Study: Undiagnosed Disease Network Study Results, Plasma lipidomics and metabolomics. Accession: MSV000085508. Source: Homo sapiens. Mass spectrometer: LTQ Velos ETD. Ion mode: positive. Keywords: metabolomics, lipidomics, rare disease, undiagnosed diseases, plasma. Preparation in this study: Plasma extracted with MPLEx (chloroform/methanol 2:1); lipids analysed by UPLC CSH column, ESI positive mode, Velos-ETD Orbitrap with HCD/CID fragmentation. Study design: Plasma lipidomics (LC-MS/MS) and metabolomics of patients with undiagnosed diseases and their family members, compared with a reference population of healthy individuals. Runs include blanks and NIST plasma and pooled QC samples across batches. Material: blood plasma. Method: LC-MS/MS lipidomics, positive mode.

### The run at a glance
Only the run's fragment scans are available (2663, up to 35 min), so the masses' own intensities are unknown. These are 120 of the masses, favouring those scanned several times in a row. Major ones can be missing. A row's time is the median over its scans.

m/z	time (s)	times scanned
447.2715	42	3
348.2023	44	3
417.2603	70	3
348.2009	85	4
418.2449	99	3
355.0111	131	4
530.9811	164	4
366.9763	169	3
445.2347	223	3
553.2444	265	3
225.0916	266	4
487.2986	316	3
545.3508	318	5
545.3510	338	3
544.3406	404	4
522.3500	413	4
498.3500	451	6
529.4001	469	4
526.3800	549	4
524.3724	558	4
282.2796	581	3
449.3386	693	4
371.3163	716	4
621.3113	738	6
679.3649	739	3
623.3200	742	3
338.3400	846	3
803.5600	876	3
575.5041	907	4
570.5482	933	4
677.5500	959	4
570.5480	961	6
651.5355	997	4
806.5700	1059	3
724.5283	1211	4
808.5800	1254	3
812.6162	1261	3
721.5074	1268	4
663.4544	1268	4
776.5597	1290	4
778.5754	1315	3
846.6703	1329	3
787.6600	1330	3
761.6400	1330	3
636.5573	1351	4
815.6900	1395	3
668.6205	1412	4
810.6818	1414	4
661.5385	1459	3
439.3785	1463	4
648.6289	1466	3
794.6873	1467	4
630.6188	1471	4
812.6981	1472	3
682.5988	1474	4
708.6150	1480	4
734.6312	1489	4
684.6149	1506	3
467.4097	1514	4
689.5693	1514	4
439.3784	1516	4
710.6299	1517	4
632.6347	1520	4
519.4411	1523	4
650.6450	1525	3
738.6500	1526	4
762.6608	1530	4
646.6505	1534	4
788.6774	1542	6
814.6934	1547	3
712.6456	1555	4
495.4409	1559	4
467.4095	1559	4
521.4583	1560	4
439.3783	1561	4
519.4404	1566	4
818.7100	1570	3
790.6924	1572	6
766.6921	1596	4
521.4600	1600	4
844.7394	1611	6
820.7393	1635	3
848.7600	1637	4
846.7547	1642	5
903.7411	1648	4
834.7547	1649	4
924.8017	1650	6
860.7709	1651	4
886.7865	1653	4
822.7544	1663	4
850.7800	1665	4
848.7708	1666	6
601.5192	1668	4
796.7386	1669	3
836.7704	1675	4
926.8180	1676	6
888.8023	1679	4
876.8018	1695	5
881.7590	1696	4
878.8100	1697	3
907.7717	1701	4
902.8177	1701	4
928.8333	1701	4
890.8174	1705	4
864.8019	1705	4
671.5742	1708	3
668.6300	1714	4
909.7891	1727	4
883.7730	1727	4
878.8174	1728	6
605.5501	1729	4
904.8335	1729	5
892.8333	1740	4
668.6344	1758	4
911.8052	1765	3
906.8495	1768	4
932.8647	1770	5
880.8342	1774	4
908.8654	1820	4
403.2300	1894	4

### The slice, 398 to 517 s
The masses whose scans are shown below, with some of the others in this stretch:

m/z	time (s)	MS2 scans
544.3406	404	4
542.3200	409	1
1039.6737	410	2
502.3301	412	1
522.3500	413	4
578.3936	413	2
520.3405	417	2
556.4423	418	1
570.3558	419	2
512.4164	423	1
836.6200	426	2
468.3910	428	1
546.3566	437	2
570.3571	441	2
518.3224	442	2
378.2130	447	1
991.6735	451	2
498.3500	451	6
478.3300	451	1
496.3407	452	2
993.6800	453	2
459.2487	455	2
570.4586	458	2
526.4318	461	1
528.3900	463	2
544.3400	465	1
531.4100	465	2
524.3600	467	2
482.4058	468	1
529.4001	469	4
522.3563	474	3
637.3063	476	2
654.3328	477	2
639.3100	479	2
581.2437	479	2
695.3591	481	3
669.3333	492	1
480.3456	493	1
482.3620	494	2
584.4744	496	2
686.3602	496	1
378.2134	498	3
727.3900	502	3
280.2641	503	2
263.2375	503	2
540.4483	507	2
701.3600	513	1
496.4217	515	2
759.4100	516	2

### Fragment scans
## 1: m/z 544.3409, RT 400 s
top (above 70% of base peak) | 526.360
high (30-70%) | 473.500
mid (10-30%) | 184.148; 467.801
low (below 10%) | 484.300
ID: Ion formula C28H51NO7P+; adduct and structure open. A better scan would help confirm this. Some main peaks are unassigned, so the spectrum may be mixed.

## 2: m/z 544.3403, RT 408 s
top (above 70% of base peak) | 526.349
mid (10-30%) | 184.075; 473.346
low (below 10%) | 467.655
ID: Tentative composition C28H51NO7P+. Some main peaks are unassigned, so the spectrum may be mixed.

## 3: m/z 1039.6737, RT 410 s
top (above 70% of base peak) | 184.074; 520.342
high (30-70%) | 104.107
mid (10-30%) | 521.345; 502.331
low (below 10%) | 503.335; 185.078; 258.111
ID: Tentative composition C52H101N2O14P2+. Class: Glycerophospholipids.
Peaks:
- 104.107 C5H14NO+
- 184.074 C5H15NO4P+

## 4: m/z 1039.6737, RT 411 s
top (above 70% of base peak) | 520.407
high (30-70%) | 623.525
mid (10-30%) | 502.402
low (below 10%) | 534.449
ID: Tentative composition C52H101N2O14P2+. A better scan would help confirm this. Some main peaks are unassigned, so the spectrum may be mixed.

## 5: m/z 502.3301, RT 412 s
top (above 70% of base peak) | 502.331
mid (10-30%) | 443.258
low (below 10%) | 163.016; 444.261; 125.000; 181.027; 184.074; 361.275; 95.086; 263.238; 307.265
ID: Likely the lipid LPC O-18:4 (C26H48NO6P, [M+H]+).
Peaks:
- 95.086 C7H11+
- 125.000 C2H6O4P+
- 163.016 C5H8O4P+
- 181.027 C5H10O5P+
- 184.074 C5H15NO4P+
- 361.275 C23H37O3+
- 443.258 C23H40O6P+ loss of C3H9N
- 502.331 C26H49NO6P+ (precursor)

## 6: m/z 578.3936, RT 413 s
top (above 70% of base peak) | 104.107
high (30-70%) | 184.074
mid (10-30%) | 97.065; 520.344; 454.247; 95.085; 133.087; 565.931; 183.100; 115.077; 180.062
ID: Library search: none. No formula scored well. Low-mass fragments fit 104.107 C5H14NO+, 97.065 C6H9O+, 95.085 C7H11+. Possible markers: 104.107 (choline).

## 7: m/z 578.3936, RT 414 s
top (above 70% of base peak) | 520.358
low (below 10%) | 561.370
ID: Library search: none. Tentative formulas, best first: C35H52N3O4+ 0.12.

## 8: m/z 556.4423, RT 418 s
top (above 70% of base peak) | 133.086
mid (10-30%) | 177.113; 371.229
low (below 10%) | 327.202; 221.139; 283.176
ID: Tentatively Octaethylene glycol monododecyl ether, CCCCCCCCCCCCOCCOCCOCCOCCOCCOCCOCCOCCO or a related isomer (C28H58O9, [M+NH4]+). Class: Organooxygen compounds.
Peaks:
- 133.086 C6H13O3+
- 177.113 C8H17O4+
- 327.202 C14H31O8+
- 371.229 C16H35O9+

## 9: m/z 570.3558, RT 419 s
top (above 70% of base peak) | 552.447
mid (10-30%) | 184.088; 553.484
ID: Ion formula C30H53NO7P+; adduct and structure open. A better scan would help confirm this. Some main peaks are unassigned, so the spectrum may be mixed.

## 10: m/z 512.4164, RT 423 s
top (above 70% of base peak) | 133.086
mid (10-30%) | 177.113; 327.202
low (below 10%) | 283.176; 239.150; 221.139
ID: Likely formula C26H54O8 ([M+NH4]+, ion C26H58NO8+). Class: Organooxygen compounds.
Peaks:
- 133.086 C6H13O3+
- 177.113 C8H17O4+
- 239.150 C10H23O6+
- 283.176 C12H27O7+
- 327.202 C14H31O8+
Ranked candidates for C26H54O8 [M+NH4]+:
- Dodecylheptaglycol, CCCCCCCCCCCCOCCOCCOCCOCCOCCOCCOCCO 38%
- CCCCCCCCCCC(C)OCCOCCOCCOCCOCCOCCOCCO (in silico) 4%
- CCCCCCCC(CCCC)OCCOCCOCCOCCOCCOCCOCCO 4%
- something else 54%

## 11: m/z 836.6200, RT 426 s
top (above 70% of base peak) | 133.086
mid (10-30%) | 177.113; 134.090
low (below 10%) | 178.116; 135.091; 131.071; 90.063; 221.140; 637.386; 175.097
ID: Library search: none. No formula scored well. Low-mass fragments fit 133.086 C6H13O3+, 131.071 C6H11O3+. Possible markers: 133.086 (polyethylene glycol unit).

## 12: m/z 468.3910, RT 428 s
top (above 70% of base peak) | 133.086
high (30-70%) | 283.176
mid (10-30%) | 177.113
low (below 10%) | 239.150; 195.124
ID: Likely formula C24H50O7 ([M+NH4]+, ion C24H54NO7+). Class: Organooxygen compounds.
Peaks:
- 195.124 C8H19O5+
- 239.150 C10H23O6+
- 283.176 C12H27O7+

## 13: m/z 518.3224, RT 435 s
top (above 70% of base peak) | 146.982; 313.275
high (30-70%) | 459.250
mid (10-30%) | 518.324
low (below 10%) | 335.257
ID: A weak lead: LPC 16:0, C24H50NO7P, [M+Na]+.
Peaks:
- 146.982 C2H5NaO4P+
- 313.275 C19H37O3+
- 459.250 C21H41NaO7P+ loss of C3H9N
- 518.324 C24H50NNaO7P+ (precursor)

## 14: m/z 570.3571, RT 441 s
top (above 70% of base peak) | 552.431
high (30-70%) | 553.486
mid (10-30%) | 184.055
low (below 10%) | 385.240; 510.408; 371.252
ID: Ion formula C30H53NO7P+; adduct and structure open. A better scan would help confirm this. Some main peaks are unassigned, so the spectrum may be mixed.

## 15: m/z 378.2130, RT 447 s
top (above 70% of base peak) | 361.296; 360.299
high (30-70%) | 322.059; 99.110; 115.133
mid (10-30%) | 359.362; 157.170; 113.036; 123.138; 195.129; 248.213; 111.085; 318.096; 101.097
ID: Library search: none. No formula scored well. Low-mass fragments fit 157.170 C9H21N2+, 101.097 C6H13O+.

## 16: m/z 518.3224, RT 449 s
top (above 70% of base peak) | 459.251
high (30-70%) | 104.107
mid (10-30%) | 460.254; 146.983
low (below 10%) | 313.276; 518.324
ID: [M+Na]+ of LPC 16:0, C24H50NO7P.
Peaks:
- 104.107 C5H14NO+
- 146.983 C2H5NaO4P+
- 313.276 C19H37O3+
- 459.251 C21H41NaO7P+ loss of C3H9N
- 518.324 C24H50NNaO7P+ (precursor)

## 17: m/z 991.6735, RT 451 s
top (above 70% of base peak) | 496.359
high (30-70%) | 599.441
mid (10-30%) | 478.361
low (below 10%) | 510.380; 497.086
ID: Ion formula C48H101N2O14P2+; adduct and structure open. A better scan would help confirm this.
Peaks:
- 496.359 C35H46NO+
- 510.380 C29H52NO6+
- 599.441 C29H64N2O8P+

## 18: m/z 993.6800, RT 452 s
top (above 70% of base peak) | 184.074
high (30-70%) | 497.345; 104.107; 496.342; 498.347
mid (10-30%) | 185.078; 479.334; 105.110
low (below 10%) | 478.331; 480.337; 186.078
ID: Ion formula C48H101N2O14P2+; adduct and structure open. The selected precursor is its M+2 isotope peak.

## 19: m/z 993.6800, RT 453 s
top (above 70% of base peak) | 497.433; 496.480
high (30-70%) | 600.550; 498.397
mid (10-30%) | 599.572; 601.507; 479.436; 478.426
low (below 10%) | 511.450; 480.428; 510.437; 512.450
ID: Ion formula C48H101N2O14P2+; adduct and structure open. The selected precursor is its M+2 isotope peak.

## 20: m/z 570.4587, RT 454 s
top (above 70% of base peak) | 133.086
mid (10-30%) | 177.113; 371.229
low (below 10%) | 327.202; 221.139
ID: Likely formula C29H60O9 ([M+NH4]+, ion C29H64NO9+).
Peaks:
- 133.086 C6H13O3+
- 177.113 C8H17O4+
- 371.229 C16H35O9+
Ranked candidates for C29H60O9 [M+NH4]+:
- CCCCCCCCCCCC(C)OCCOCCOCCOCCOCCOCCOCCOCCO 27%
- CCCCCCCCCCCCCOCCOCCOCCOCCOCCOCCOCCOCCO 18%
- something else 55%

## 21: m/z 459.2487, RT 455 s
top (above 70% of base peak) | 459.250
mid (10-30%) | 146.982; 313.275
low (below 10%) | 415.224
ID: Tentatively C=COP(=O)(O)OCC(O)COC(=O)CCCCCCCCCCCCCCC or a related isomer (C21H41O7P, [M+Na]+). Class: Glycerophospholipids.
Peaks:
- 146.982 C2H5NaO4P+
- 313.275 C19H37O3+
- 459.250 C21H41NaO7P+ (precursor)
Ranked candidates for C21H41O7P [M+Na]+:
- C=COP(=O)(O)OCC(O)COC(=O)CCCCCCCCCCCCCCC 25%
- CCCCCCCCCCCCCCCC(=O)OCC(O)COP1(=O)OCCO1 (in silico) 10%
- something else 65%

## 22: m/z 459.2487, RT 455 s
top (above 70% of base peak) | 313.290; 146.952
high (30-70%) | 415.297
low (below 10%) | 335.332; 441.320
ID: Tentative composition C21H41NaO7P+. A better scan would help confirm this.

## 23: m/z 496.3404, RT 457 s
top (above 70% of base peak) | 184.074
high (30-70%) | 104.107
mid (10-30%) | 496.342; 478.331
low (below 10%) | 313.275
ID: LPC 16:0, C24H50NO7P, [M+H]+; lysophosphatidylcholine by its class-specific fragments.
Peaks:
- 104.107 C5H14NO+
- 184.074 C5H15NO4P+
- 478.331 C24H49NO6P+ loss of H2O
- 496.342 C24H51NO7P+ (precursor)

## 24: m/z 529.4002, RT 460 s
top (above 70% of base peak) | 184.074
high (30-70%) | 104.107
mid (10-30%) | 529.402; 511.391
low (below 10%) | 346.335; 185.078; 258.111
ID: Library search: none. No formula scored well. Precursor loses H2O to 511.391. Low-mass fragments fit 104.107 C5H14NO+. Possible markers: 104.107 (choline).

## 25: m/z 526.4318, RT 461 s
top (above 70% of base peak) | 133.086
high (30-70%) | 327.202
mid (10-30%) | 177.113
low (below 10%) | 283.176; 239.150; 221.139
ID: Likely formula C27H56O8 ([M+NH4]+, ion C27H60NO8+).
Peaks:
- 239.150 C10H23O6+
- 283.176 C12H27O7+
- 327.202 C14H31O8+
Ranked candidates for C27H56O8 [M+NH4]+:
- CCCCCCCCCCCCCOCCOCCOCCOCCOCCOCCOCCO 17%
- CCCCCCCCCCCC(C)OCCOCCOCCOCCOCCOCCOCCO (in silico) 9%
- something else 74%

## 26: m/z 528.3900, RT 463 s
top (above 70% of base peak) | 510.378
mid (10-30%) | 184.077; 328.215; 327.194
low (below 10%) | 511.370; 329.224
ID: Tentative composition C29H54NO7+.
Peaks:
- 184.077 C12H10NO+
- 510.378 C29H52NO6+ loss of H2O

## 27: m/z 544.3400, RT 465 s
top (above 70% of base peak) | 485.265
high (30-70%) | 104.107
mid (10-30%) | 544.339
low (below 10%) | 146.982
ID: Likely the lipid LPC 18:1 (C26H52NO7P, [M+Na]+). Another ion of the same compound would help confirm this.
Peaks:
- 104.107 C5H14NO+
- 146.982 C2H5NaO4P+
- 485.265 C23H43NaO7P+ loss of C3H9N
- 544.339 C26H52NNaO7P+ (precursor)

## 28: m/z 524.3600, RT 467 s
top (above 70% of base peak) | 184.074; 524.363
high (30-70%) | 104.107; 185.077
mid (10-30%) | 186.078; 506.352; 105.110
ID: Tentative composition C26H53NO7P+. The selected precursor is its M+2 isotope peak.

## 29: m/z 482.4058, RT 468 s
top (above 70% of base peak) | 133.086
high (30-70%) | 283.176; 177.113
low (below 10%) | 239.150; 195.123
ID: Likely formula C25H52O7 ([M+NH4]+, ion C25H56NO7+). Class: Organooxygen compounds.
Peaks:
- 195.123 C8H19O5+
- 239.150 C10H23O6+
- 283.176 C12H27O7+
Ranked candidates for C25H52O7 [M+NH4]+:
- CCCCCCCCCCCCCOCCOCCOCCOCCOCCOCCO 24%
- CCCCCCCCCCCC(C)OCCOCCOCCOCCOCCOCCO (in silico) 8%
- something else 68%

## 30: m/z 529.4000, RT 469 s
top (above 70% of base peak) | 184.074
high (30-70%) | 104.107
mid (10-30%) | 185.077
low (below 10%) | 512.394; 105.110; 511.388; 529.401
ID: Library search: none. Tentative formulas, best first: C25H58N2O7P+ 0.12. Low-mass fragments fit 104.107 C5H14NO+. Possible markers: 104.107 (choline).

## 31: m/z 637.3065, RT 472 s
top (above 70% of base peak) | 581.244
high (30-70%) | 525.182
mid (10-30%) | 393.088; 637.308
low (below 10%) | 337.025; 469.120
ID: Tentative composition C33H51O8P2+. Another ion of the same compound would help confirm this.
Peaks:
- 337.025 C11H15O8P2+
- 393.088 C15H23O8P2+
- 469.120 C21H27O8P2+
- 525.182 C25H35O8P2+
- 581.244 C29H43O8P2+ loss of C4H8
- 637.308 C33H51O8P2+ (precursor)

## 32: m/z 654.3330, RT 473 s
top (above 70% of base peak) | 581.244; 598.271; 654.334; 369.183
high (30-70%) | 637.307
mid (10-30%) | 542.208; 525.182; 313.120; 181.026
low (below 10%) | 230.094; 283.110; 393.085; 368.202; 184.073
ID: Tentative composition C33H54NO8P2+. A better scan would help confirm this.
Peaks:
- 181.026 C5H10O5P+
- 230.094 C10H17NO3P+
- 283.110 C14H20O4P+
- 313.120 C15H22O5P+
- 369.183 C19H30O5P+
- 525.182 C25H35O8P2+
- 542.208 C25H38NO8P2+
- 581.244 C29H43O8P2+ loss of C4H11N
- 598.271 C29H46NO8P2+ loss of C4H8
- 637.307 C33H51O8P2+ loss of NH3
- 654.334 C33H54NO8P2+ (precursor)

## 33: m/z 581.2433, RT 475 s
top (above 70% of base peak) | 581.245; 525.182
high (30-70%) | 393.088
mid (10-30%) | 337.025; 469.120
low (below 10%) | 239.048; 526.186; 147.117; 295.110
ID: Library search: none. No formula scored well. Precursor loses C4H8 to 525.182. Low-mass fragments fit 147.117 C11H15+.

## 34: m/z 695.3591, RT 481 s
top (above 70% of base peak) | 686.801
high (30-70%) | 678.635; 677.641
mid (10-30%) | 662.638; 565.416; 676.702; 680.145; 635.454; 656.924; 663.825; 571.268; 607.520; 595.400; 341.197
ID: Tentative composition C35H57N2O8P2+. Another ion of the same compound would help confirm this.

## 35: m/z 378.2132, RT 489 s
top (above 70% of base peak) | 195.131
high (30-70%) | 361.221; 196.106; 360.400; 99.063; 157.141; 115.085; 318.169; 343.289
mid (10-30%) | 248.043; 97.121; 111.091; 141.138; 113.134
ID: Tentative composition C17H32NO8+. A better scan would help confirm this. Some main peaks are unassigned, so the spectrum may be mixed.

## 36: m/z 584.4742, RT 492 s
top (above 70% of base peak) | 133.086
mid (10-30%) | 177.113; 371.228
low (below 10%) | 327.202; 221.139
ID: Tentative composition C30H66NO9+. Class: Organooxygen compounds.
Peaks:
- 133.086 C6H13O3+
- 177.113 C8H17O4+
- 327.202 C14H31O8+
- 371.228 C16H35O9+
Ranked candidates for C30H62O9 [M+NH4]+:
- CCCCCCCCCCCCCCOCCOCCOCCOCCOCCOCCOCCOCCO 47%
- something else 53%

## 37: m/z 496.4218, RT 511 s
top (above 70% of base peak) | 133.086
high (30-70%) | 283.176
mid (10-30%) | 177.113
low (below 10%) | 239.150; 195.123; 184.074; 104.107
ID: Likely formula C26H54O7 ([M+NH4]+, ion C26H58NO7+). Class: Organooxygen compounds.
Peaks:
- 195.123 C8H19O5+
- 239.150 C10H23O6+
- 283.176 C12H27O7+
Ranked candidates for C26H54O7 [M+NH4]+:
- 3,6,9,12,15,18-Hexaoxadotriacontan-1-ol, CCCCCCCCCCCCCCOCCOCCOCCOCCOCCOCCO 43%
- CCCCCCCCCCCCC(C)OCCOCCOCCOCCOCCOCCO (in silico) 7%
- something else 50%

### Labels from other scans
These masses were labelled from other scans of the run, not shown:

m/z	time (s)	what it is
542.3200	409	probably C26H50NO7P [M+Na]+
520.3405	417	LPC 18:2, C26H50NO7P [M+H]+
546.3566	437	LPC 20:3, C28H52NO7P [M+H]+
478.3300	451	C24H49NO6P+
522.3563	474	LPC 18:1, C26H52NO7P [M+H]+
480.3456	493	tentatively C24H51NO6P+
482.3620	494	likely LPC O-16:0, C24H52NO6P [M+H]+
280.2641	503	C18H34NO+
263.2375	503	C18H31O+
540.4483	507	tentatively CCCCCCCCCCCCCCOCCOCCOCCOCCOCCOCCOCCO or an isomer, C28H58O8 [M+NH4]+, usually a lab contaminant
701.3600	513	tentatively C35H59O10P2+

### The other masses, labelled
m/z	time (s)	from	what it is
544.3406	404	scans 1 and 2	probably C28H51NO7P+ (the spectrum may be mixed)
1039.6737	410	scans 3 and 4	tentatively C52H101N2O14P2+
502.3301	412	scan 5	likely LPC O-18:4, C26H48NO6P [M+H]+
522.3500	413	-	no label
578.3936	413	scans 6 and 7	no label
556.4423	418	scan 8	tentatively Octaethylene glycol monododecyl ether or an isomer, C28H58O9 [M+NH4]+, usually a lab contaminant
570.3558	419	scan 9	probably C30H53NO7P+ (the spectrum may be mixed)
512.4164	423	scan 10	probably C26H54O8 [M+NH4]+
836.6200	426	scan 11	no label
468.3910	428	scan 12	probably C24H50O7 [M+NH4]+
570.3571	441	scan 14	probably C30H53NO7P+ (the spectrum may be mixed)
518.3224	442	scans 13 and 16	LPC 16:0, C24H50NO7P [M+Na]+
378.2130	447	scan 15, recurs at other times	no label (perhaps background, or a peak's tail)
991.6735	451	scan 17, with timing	probably [2M+H]+ of the molecule that gives 496.3407 (LPC 16:0)
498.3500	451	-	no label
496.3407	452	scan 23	LPC 16:0, C24H50NO7P [M+H]+
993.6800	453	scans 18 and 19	perhaps an isotope peak of C48H101N2O14P2+
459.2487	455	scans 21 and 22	tentatively C=COP(=O)(O)OCC(O)COC(=O)CCCCCCCCCCCCCCC or an isomer, C21H41O7P [M+Na]+
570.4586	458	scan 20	probably C29H60O9 [M+NH4]+
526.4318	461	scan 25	probably C27H56O8 [M+NH4]+
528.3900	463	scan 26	tentatively C29H54NO7+
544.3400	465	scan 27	likely LPC 18:1, C26H52NO7P [M+Na]+
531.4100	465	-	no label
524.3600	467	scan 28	perhaps an isotope peak of C26H53NO7P+
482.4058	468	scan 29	probably C25H52O7 [M+NH4]+
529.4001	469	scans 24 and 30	no label
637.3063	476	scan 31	tentatively C33H51O8P2+
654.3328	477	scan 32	tentatively C33H54NO8P2+
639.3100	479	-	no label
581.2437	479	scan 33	no label
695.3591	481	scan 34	tentatively C35H57N2O8P2+
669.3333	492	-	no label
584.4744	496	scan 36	tentatively C30H66NO9+
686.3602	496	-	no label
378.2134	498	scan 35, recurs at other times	tentatively C17H32NO8+ (the spectrum may be mixed) (perhaps background, or a peak's tail)
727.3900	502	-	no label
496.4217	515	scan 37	probably C26H54O7 [M+NH4]+
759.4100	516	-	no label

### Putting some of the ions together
- At 452 s, 2 masses probably come from one molecule, LPC 16:0 (C24H50NO7P): 496.3407 [M+H]+ and 991.6735 [2M+H]+.